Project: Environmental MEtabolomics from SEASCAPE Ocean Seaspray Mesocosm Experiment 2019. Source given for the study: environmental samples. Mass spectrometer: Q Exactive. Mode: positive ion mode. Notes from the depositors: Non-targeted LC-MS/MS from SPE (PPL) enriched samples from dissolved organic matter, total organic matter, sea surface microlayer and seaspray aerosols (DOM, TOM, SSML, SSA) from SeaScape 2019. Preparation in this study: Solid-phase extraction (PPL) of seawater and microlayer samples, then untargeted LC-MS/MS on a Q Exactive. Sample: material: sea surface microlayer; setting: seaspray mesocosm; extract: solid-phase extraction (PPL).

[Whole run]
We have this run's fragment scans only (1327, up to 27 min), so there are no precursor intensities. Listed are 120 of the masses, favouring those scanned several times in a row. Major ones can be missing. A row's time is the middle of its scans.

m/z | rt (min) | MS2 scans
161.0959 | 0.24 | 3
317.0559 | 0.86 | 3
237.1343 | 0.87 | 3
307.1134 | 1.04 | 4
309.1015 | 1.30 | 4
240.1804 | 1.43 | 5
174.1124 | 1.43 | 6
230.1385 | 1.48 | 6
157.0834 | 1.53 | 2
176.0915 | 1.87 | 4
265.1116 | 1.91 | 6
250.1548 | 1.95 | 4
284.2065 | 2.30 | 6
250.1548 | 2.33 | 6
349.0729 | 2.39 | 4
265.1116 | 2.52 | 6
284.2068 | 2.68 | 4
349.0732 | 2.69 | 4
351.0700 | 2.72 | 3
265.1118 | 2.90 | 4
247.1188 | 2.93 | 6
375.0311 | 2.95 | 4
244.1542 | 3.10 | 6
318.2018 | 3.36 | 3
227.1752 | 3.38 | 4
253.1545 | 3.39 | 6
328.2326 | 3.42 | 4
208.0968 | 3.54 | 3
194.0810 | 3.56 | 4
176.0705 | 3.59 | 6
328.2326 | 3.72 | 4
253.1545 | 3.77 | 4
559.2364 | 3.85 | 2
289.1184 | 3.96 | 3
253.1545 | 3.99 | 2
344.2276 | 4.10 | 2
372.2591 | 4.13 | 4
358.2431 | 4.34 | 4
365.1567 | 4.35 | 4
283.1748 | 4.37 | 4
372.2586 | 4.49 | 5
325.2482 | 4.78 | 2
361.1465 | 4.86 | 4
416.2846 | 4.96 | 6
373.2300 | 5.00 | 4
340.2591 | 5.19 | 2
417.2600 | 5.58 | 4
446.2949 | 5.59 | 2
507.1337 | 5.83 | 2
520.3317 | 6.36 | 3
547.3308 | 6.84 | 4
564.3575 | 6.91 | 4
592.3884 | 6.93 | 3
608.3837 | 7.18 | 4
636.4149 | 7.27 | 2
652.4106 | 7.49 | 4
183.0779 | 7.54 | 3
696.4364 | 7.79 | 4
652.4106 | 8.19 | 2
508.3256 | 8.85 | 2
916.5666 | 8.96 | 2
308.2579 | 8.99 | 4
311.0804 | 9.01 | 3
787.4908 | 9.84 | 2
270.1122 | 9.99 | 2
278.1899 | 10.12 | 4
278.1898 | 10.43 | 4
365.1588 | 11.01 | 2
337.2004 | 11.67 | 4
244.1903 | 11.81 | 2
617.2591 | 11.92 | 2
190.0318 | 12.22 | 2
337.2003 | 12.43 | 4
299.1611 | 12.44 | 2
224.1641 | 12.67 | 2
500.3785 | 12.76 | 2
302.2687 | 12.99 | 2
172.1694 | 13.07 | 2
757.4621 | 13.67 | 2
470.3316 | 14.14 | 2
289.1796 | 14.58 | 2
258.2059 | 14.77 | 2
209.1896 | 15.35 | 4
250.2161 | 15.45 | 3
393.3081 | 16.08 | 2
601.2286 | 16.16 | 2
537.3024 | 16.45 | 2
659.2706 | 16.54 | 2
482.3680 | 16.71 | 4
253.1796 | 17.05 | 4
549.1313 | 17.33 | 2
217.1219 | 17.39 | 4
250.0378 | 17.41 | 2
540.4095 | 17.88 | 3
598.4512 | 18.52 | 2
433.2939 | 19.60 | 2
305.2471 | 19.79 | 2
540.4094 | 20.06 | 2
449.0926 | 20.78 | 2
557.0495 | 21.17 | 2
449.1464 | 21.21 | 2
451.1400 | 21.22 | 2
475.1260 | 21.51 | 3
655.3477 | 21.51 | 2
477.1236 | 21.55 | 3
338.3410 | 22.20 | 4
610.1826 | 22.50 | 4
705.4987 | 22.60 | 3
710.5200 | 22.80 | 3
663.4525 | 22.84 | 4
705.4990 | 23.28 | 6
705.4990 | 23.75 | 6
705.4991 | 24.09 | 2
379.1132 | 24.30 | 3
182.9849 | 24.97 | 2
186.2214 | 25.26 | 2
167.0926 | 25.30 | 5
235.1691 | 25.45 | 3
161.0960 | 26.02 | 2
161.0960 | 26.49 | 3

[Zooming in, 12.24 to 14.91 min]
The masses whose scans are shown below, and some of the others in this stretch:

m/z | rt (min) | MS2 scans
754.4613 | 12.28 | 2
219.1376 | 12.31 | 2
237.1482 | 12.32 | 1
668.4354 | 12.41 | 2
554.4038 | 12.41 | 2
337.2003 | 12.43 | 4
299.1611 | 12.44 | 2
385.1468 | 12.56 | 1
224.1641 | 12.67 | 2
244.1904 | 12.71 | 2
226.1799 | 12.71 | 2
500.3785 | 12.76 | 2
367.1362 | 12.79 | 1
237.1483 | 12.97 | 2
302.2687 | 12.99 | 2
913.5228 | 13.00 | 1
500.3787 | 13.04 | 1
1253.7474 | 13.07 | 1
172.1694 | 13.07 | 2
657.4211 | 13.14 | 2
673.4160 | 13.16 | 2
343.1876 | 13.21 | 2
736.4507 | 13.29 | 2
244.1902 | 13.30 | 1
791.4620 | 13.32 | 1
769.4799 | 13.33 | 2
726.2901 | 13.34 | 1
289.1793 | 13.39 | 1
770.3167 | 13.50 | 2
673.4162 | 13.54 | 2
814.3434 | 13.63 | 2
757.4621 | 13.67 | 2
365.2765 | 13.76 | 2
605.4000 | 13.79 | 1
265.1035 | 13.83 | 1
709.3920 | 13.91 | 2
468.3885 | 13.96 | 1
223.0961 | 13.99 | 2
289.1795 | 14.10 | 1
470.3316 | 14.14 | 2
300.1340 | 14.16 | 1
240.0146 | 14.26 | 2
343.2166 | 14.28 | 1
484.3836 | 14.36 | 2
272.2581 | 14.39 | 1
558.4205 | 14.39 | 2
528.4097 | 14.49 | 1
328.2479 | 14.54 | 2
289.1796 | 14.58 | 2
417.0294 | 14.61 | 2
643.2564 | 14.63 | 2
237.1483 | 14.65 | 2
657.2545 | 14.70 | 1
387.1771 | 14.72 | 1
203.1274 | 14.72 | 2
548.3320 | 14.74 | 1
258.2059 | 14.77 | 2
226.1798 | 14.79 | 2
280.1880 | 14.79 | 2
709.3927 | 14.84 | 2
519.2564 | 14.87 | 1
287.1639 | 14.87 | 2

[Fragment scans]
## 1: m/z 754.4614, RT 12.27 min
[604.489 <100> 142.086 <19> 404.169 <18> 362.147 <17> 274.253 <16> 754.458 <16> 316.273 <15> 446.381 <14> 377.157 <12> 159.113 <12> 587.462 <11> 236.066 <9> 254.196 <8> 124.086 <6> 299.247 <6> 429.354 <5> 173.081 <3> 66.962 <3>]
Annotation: Low-mass fragments fit 159.113 C7H15N2O2+, 142.086 C7H12NO2+, 124.086 C6H10N3+.

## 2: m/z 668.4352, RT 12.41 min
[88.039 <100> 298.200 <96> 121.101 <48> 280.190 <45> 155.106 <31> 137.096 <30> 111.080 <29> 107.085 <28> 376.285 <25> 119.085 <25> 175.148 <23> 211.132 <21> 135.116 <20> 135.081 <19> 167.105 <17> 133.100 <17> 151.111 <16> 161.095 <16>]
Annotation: Tentative composition C36H62NO10+.
Peak assignments: 376.285 C23H38NO3+ | 298.200 C16H28NO4+ | 280.190 C16H26NO3+ | 211.132 C12H19O3+ | 175.148 C13H19+ | 167.105 C10H15O2+ | 161.095 C11H13O+ | 155.106 C9H15O2+ | 151.111 C10H15O+ | 137.096 C9H13O+ | 135.116 C10H15+ | 135.081 C9H11O+ | 133.100 C10H13+ | 121.101 C9H13+ | 119.085 C9H11+ | 111.080 C7H11O+ | 107.085 C8H11+ | 88.039 C3H6NO2+

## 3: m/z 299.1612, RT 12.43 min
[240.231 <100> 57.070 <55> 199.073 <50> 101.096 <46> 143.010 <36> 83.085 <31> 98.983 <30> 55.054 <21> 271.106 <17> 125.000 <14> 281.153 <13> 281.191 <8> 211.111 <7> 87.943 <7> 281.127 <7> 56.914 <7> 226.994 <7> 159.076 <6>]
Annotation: The ion is C12H28O6P+. Class: Organic phosphoric acids and derivatives.
Peak assignments: 199.073 C6H16O5P+ | 143.010 C2H8O5P+ | 125.000 C2H6O4P+ | 101.096 C6H13O+ | 98.983 H4O4P+ | 83.085 C6H11+ | 57.070 C4H9+ | 55.054 C4H7+

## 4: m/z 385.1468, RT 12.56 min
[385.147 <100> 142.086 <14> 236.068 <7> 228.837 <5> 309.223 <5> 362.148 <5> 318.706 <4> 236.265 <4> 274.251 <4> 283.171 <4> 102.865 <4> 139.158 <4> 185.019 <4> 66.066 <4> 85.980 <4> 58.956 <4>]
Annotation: Tentative composition C16H26NaO9+. Another ion of the same compound would help confirm this.

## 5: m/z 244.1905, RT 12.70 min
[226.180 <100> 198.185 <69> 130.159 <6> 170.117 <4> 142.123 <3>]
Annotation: [M+H]+ of C13H25NO3; best candidate, uncertain: 5-(dibutylamino)-5-oxopentanoic acid, CCCCN(CCCC)C(=O)CCCC(=O)O. Class: Fatty Acyls.
Candidates for C13H25NO3 [M+H]+, with the chance of each: 5-(dibutylamino)-5-oxopentanoic acid, CCCCN(CCCC)C(=O)CCCC(=O)O 0.52 | 5-[bis(2-methylpropyl)amino]-5-oxopentanoic acid, CC(C)CN(CC(C)C)C(=O)CCCC(=O)O 0.05 | something else 0.43
Peak assignments: 226.180 C13H24NO2+ (H2O lost) | 198.185 C12H24NO+ (CH2O2 lost) | 170.117 C9H16NO2+ (C4H10O lost) | 130.159 C8H20N+

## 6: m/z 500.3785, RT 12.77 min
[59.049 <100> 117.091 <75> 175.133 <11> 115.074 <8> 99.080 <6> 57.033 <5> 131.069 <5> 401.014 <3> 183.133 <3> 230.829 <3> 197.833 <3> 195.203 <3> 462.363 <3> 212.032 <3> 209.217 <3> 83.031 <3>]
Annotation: Likely PPG (8), CC(O)COC(C)COC(C)COC(C)COC(C)COC(C)COC(C)COC(C)CO (C24H50O9, [M+NH4]+). Class: Organooxygen compounds.
Candidates for C24H50O9 [M+NH4]+, with the chance of each: PPG (8), CC(O)COC(C)COC(C)COC(C)COC(C)COC(C)COC(C)COC(C)CO 0.71 | CC(O)COC(C)COC(C)COC(C)COCC(C)OCC(C)OCC(C)OCC(C)O 0.06 | something else 0.23
Peak assignments: 175.133 C9H19O3+ | 131.069 C6H11O3+ | 117.091 C6H13O2+ | 115.074 C6H11O2+ | 99.080 C6H11O+ | 59.049 C3H7O+ | 57.033 C3H5O+

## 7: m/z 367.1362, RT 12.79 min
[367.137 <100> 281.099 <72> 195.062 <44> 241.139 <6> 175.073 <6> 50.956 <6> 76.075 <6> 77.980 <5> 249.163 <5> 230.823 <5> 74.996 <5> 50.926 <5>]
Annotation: Tentative composition C16H24NaO8+.
Peak assignments: 367.137 precursor | 281.099 C12H18NaO6+ (C4H6O2 lost) | 195.062 C8H12NaO4+ | 175.073 C9H12NaO2+

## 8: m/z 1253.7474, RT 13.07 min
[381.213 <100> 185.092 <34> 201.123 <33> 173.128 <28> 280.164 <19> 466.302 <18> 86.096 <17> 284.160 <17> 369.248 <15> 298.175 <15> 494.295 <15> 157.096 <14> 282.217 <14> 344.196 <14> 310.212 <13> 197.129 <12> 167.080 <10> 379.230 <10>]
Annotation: Low-mass fragments fit 173.128 C8H17N2O2+, 86.096 C5H12N+.

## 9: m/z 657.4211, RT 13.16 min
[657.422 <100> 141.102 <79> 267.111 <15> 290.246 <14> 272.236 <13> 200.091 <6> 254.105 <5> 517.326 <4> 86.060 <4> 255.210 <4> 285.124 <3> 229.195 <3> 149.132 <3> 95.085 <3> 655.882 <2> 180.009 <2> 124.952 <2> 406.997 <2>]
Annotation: Tentative formulas, best first: C36H57N4O7+, score 0.10. Low-mass fragments fit 141.102 C7H13N2O+, 86.060 C4H8NO+.

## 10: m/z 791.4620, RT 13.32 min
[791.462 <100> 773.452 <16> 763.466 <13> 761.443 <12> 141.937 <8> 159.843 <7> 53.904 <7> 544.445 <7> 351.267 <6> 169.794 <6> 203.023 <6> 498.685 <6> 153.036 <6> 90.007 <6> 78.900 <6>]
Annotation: Ion C36H64N8NaO10+, likely [M+Na]+ of C36H64N8O10; structure open. Class: Carboxylic acids and derivatives. Another ion of the same compound would help confirm this.
Peak assignments: 791.462 precursor | 773.452 C36H62N8NaO9+ (H2O lost) | 763.466 C35H64N8NaO9+ (CO lost) | 351.267 C25H35O+

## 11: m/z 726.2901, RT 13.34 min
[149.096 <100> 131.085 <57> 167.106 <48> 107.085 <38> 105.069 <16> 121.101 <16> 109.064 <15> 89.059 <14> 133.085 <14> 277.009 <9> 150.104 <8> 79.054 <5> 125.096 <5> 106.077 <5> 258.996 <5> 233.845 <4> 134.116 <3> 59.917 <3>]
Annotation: Low-mass fragments fit 149.096 C10H13O+, 133.085 C6H13O3+, 131.085 C10H11+, 121.101 C9H13+, 109.064 C7H9O+, 107.085 C8H11+, 105.069 C8H9+, 89.059 C4H9O2+, 79.054 C6H7+.

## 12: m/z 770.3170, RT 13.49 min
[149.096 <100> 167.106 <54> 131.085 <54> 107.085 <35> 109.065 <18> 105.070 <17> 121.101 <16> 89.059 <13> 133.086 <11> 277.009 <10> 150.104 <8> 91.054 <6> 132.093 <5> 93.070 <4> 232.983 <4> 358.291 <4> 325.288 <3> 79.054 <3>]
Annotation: Low-mass fragments fit 167.106 C10H15O2+, 149.096 C10H13O+, 133.086 C6H13O3+, 131.085 C10H11+, 121.101 C9H13+, 109.065 C7H9O+, 107.085 C8H11+, 105.070 C8H9+, 91.054 C7H7+, 89.059 C4H9O2+.

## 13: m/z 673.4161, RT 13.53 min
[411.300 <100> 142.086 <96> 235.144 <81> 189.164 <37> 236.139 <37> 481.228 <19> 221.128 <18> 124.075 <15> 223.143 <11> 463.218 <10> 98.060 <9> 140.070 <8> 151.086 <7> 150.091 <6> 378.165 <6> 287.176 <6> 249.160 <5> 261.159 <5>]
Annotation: Tentative composition C36H57N4O8+.
Peak assignments: 481.228 C22H33N4O8+ | 463.218 C22H31N4O7+ | 411.300 C26H39N2O2+ | 378.165 C18H24N3O6+ | 287.176 C17H23N2O2+ | 261.159 C15H21N2O2+ | 249.160 C14H21N2O2+ | 236.139 C12H18N3O2+ | 235.144 C13H19N2O2+ | 223.143 C12H19N2O2+ | 221.128 C12H17N2O2+ | 189.164 C14H21+ | 151.086 C8H11N2O+ | 150.091 C9H12NO+ | 142.086 C7H12NO2+ | 140.070 C7H10NO2+ | 124.075 C7H10NO+ | 98.060 C5H8NO+

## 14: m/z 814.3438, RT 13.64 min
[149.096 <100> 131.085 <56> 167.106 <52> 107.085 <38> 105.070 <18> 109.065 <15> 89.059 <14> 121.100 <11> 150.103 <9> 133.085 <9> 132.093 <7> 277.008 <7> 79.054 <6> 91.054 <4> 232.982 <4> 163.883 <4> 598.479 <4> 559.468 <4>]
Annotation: Low-mass fragments fit 149.096 C10H13O+, 131.085 C10H11+, 121.100 C9H13+, 109.065 C7H9O+, 107.085 C8H11+, 105.070 C8H9+, 89.059 C4H9O2+, 79.054 C6H7+.

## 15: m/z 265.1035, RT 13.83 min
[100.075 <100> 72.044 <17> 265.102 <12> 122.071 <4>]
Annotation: Tentative formulas, best first: C10H21N2O2S2+, score 0.14. Low-mass fragments fit 100.075 C5H10NO+, 72.044 C3H6NO+.

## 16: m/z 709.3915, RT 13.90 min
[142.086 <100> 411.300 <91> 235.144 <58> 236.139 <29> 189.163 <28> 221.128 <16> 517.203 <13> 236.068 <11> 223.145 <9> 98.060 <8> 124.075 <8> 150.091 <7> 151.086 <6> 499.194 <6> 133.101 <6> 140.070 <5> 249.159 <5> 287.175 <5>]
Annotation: Low-mass fragments fit 151.086 C8H11N2O+, 150.091 C9H12NO+, 142.086 C7H12NO2+, 140.070 C7H10NO2+, 133.101 C10H13+, 124.075 C7H10NO+, 98.060 C5H8NO+.

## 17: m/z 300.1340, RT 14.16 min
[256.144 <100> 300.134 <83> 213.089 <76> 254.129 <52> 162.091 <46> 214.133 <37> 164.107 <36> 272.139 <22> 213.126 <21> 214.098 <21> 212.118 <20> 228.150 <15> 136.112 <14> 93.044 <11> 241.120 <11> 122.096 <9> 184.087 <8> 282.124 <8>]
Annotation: Ion C16H18N3O3+, likely [M+H]+ of C16H17N3O3; structure open.
Peak assignments: 300.134 precursor | 272.139 C15H18N3O2+ (CO lost) | 256.144 C15H18N3O+ (CO2 lost) | 254.129 C15H16N3O+ (CH2O2 lost) | 241.120 C14H15N3O+• | 228.150 C14H18N3+ (C2O3 lost) | 214.133 C13H16N3+ (C3H2O3 lost) | 214.098 C12H12N3O+ (C4H6O2 lost) | 213.089 C12H11N3O+• | 212.118 C13H14N3+ (C3H4O3 lost) | 184.087 C11H10N3+ | 164.107 C10H14NO+ | 162.091 C10H12NO+ | 136.112 C9H14N+ | 122.096 C8H12N+ | 93.044 C5H5N2+

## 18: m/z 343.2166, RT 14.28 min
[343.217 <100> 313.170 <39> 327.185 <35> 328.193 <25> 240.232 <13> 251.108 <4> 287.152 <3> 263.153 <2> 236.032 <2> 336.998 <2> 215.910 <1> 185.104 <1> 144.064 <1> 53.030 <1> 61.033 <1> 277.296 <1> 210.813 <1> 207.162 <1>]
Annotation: Ion C24H27N2+, likely [M+H]+ of C24H26N2; structure open.
Candidates for C24H26N2 [M+H]+, with the chance of each: CC1=CC(C)(C)Nc2ccc(Cc3ccc4nc(C)cc(C)c4c3)cc21 0.25 | something else 0.75
Peak assignments: 343.217 precursor | 328.193 C23H24N2+• | 327.185 C23H23N2+ (CH4 lost) | 313.170 C22H21N2+ (C2H6 lost) | 263.153 C18H19N2+ (C6H8 lost)

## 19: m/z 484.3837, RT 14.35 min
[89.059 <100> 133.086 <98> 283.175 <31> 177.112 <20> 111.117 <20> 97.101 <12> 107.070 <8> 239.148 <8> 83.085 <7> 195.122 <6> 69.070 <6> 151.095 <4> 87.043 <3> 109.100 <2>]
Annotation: Ion C24H54NO8+, likely [M+NH4]+ of C24H50O8; structure open.
Candidates for C24H50O8 [M+NH4]+, with the chance of each: OCCCCCCCCCCCCOCCOCCOCCOCCOCCOCCO 0.26 | CCCCCCCCCCC(O)COCCOCCOCCOCCOCCOCCO 0.06 | something else 0.68
Peak assignments: 283.175 C12H27O7+ | 239.148 C10H23O6+ | 195.122 C8H19O5+ | 177.112 C8H17O4+ | 133.086 C6H13O3+ | 111.117 C8H15+ | 107.070 C4H11O3+ | 97.101 C7H13+ | 89.059 C4H9O2+ | 83.085 C6H11+ | 69.070 C5H9+

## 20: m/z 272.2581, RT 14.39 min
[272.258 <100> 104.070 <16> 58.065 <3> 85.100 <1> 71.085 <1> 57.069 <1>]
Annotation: [M+H]+ of C16H33NO2; probably 2-(Dodecyldimethylammonio)acetate, CCCCCCCCCCCC[N+](C)(C)CC(=O)[O-] or a near isomer. Class: Carboxylic acids and derivatives.
Peak assignments: 272.258 precursor | 104.070 C4H10NO2+ | 85.100 C6H13+ | 71.085 C5H11+ | 58.065 C3H8N+ | 57.069 C4H9+

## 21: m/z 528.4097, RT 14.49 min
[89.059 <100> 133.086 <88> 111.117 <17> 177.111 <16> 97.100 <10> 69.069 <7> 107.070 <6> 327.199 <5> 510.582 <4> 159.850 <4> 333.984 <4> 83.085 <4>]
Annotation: Ion C26H58NO9+, likely [M+NH4]+ of C26H54O9; structure open.
Candidates for C26H54O9 [M+NH4]+, with the chance of each: CCCCCCCCCCC(O)COCCOCCOCCOCCOCCOCCOCCO 0.15 | OCCCCCCCCCCCCOCCOCCOCCOCCOCCOCCOCCO (in silico) 0.05 | CCCCCCCCCCCC(O)OCCOCCOCCOCCOCCOCCOCCO (in silico) 0.03 | something else 0.77
Peak assignments: 177.111 C8H17O4+ | 133.086 C6H13O3+ | 111.117 C8H15+ | 107.070 C4H11O3+ | 97.100 C7H13+ | 89.059 C4H9O2+ | 69.069 C5H9+

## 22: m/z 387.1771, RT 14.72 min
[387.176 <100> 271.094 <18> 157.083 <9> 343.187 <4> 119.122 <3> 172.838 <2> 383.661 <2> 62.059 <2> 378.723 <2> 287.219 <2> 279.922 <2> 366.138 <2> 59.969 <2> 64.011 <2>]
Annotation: Tentative composition C20H28NaO6+.
Peak assignments: 387.176 precursor | 343.187 C19H28NaO4+ (CO2 lost) | 271.094 C14H16NaO4+ | 157.083 C6H14NaO3+

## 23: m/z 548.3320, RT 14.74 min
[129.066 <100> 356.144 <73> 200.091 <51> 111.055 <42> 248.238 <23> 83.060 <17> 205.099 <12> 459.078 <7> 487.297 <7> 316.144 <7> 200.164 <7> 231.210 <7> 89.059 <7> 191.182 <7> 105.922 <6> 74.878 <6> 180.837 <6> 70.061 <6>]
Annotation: Low-mass fragments fit 129.066 C5H9N2O2+, 111.055 C5H7N2O+, 89.059 C4H9O2+, 83.060 C4H7N2+.

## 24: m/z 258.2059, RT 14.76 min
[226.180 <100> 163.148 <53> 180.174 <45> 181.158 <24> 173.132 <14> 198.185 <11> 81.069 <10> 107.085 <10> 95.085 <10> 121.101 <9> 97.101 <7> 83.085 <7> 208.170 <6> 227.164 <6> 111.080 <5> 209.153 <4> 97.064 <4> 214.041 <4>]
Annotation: The ion is C14H28NO3+. Class: Fatty Acyls.
Peak assignments: 227.164 C13H23O3+ (CH5N lost) | 226.180 C13H24NO2+ (CH4O lost) | 209.153 C13H21O2+ | 208.170 C13H22NO+ | 198.185 C12H24NO+ (C2H4O2 lost) | 181.158 C12H21O+ (C2H7NO2 lost) | 180.174 C12H22N+ (C2H6O3 lost) | 173.132 C13H17+ | 163.148 C12H19+ | 121.101 C9H13+ | 111.080 C7H11O+ | 107.085 C8H11+ | 97.101 C7H13+ | 97.064 C6H9O+ | 95.085 C7H11+ | 83.085 C6H11+ | 81.069 C6H9+

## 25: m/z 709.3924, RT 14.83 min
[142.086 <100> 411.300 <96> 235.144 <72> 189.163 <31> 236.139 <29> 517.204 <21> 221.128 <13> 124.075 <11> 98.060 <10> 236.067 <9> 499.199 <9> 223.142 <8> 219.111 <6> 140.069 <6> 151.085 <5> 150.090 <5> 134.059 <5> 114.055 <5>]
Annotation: Low-mass fragments fit 142.086 C7H12NO2+, 124.075 C7H10NO+, 98.060 C5H8NO+.

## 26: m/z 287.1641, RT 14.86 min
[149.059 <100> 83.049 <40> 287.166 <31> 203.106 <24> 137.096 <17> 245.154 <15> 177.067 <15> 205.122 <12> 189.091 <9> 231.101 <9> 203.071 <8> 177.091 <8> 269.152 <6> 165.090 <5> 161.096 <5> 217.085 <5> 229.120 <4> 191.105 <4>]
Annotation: The ion is C18H23O3+.
Peak assignments: 287.166 precursor | 269.152 C18H21O2+ (H2O lost) | 231.101 C14H15O3+ (C4H8 lost) | 217.085 C13H13O3+ (C5H10 lost) | 205.122 C13H17O2+ (C5H6O lost) | 203.106 C13H15O2+ (C5H8O lost) | 203.071 C12H11O3+ (C6H12 lost) | 189.091 C12H13O2+ (C6H10O lost) | 177.091 C11H13O2+ | 165.090 C10H13O2+ | 161.096 C11H13O+ | 149.059 C9H9O2+ | 137.096 C9H13O+ | 83.049 C5H7O+

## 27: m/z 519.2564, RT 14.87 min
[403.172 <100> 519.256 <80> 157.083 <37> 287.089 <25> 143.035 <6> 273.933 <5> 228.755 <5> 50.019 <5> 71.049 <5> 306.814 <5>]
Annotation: Tentative composition C26H40NaO9+.
Peak assignments: 519.256 precursor | 403.172 C20H28NaO7+ | 287.089 C14H16NaO5+ | 157.083 C6H14NaO3+ | 71.049 C4H7O+

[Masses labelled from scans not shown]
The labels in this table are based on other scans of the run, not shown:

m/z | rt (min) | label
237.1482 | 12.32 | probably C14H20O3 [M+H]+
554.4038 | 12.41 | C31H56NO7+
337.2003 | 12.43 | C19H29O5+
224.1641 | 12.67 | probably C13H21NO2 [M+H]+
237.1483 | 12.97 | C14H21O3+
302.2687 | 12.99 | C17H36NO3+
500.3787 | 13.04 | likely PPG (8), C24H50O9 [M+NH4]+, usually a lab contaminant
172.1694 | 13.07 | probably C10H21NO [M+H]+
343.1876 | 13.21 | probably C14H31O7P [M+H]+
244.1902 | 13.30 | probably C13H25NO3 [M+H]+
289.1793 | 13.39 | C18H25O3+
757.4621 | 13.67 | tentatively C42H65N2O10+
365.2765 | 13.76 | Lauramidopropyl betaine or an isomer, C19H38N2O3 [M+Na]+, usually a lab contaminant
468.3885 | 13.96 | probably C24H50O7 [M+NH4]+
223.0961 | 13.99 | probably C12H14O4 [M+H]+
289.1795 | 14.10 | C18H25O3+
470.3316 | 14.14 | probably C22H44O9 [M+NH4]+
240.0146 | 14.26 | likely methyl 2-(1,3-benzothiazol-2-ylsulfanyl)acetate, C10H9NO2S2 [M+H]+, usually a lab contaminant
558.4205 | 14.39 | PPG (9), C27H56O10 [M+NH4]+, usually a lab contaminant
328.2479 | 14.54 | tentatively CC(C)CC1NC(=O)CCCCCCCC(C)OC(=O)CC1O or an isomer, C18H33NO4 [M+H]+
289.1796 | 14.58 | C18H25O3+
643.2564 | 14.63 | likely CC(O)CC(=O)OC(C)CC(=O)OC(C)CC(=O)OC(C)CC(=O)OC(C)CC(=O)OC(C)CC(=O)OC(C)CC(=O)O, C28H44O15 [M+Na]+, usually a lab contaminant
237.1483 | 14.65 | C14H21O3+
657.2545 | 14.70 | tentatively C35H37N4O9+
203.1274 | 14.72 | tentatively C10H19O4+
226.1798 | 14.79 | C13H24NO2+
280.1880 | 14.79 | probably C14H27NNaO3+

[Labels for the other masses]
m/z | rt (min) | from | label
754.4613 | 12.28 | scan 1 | unlabelled
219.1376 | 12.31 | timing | probably [M+H-H2O]+ of the molecule that gives 237.1482 (C14H20O3)
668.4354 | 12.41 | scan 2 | tentatively C36H62NO10+
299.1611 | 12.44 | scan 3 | C12H28O6P+
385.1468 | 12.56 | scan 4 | tentatively C16H26NaO9+
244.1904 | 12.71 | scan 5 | tentatively 5-(dibutylamino)-5-oxopentanoic acid, C13H25NO3 [M+H]+
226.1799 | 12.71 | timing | probably [M+H-H2O]+ of the molecule that gives 244.1904 (tentatively 5-(dibutylamino)-5-oxopentanoic acid)
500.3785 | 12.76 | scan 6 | likely PPG (8), C24H50O9 [M+NH4]+, usually a lab contaminant
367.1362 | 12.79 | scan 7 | tentatively C16H24NaO8+
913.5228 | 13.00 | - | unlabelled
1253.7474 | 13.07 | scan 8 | unlabelled
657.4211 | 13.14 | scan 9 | unlabelled
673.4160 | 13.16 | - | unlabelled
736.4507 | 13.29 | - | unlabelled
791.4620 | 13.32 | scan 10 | probably C36H64N8O10 [M+Na]+
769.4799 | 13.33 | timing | probably [M+H]+ of the molecule that gives 791.4620 (C36H64N8O10)
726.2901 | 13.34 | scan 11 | unlabelled
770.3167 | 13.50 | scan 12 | unlabelled
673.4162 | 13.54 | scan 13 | tentatively C36H57N4O8+
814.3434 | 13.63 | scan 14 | unlabelled
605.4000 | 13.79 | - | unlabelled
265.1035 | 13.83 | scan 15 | unlabelled
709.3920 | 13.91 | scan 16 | unlabelled
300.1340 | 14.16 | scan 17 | probably C16H17N3O3 [M+H]+
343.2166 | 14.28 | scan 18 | probably C24H26N2 [M+H]+
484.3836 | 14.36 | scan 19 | probably C24H50O8 [M+NH4]+
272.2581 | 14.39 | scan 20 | likely 2-(Dodecyldimethylammonio)acetate or an isomer, C16H33NO2 [M+H]+, usually a lab contaminant
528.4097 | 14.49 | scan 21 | probably C26H54O9 [M+NH4]+
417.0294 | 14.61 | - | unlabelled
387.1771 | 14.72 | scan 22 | tentatively C20H28NaO6+
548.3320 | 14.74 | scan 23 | unlabelled
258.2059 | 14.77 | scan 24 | C14H28NO3+
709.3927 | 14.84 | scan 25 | unlabelled
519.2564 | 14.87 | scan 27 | tentatively C26H40NaO9+
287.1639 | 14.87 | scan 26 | C18H23O3+

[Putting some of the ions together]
- At 12.32 min, 2 masses probably come from one molecule, C14H20O3: 237.1482 [M+H]+ and 219.1376 [M+H-H2O]+.
- At 12.71 min, 2 masses probably come from one molecule, tentatively 5-(dibutylamino)-5-oxopentanoic acid (C13H25NO3): 244.1904 [M+H]+ and 226.1799 [M+H-H2O]+.
- At 13.32 min, 2 masses probably come from one molecule, C36H64N8O10: 791.4620 [M+Na]+ and 769.4799 [M+H]+.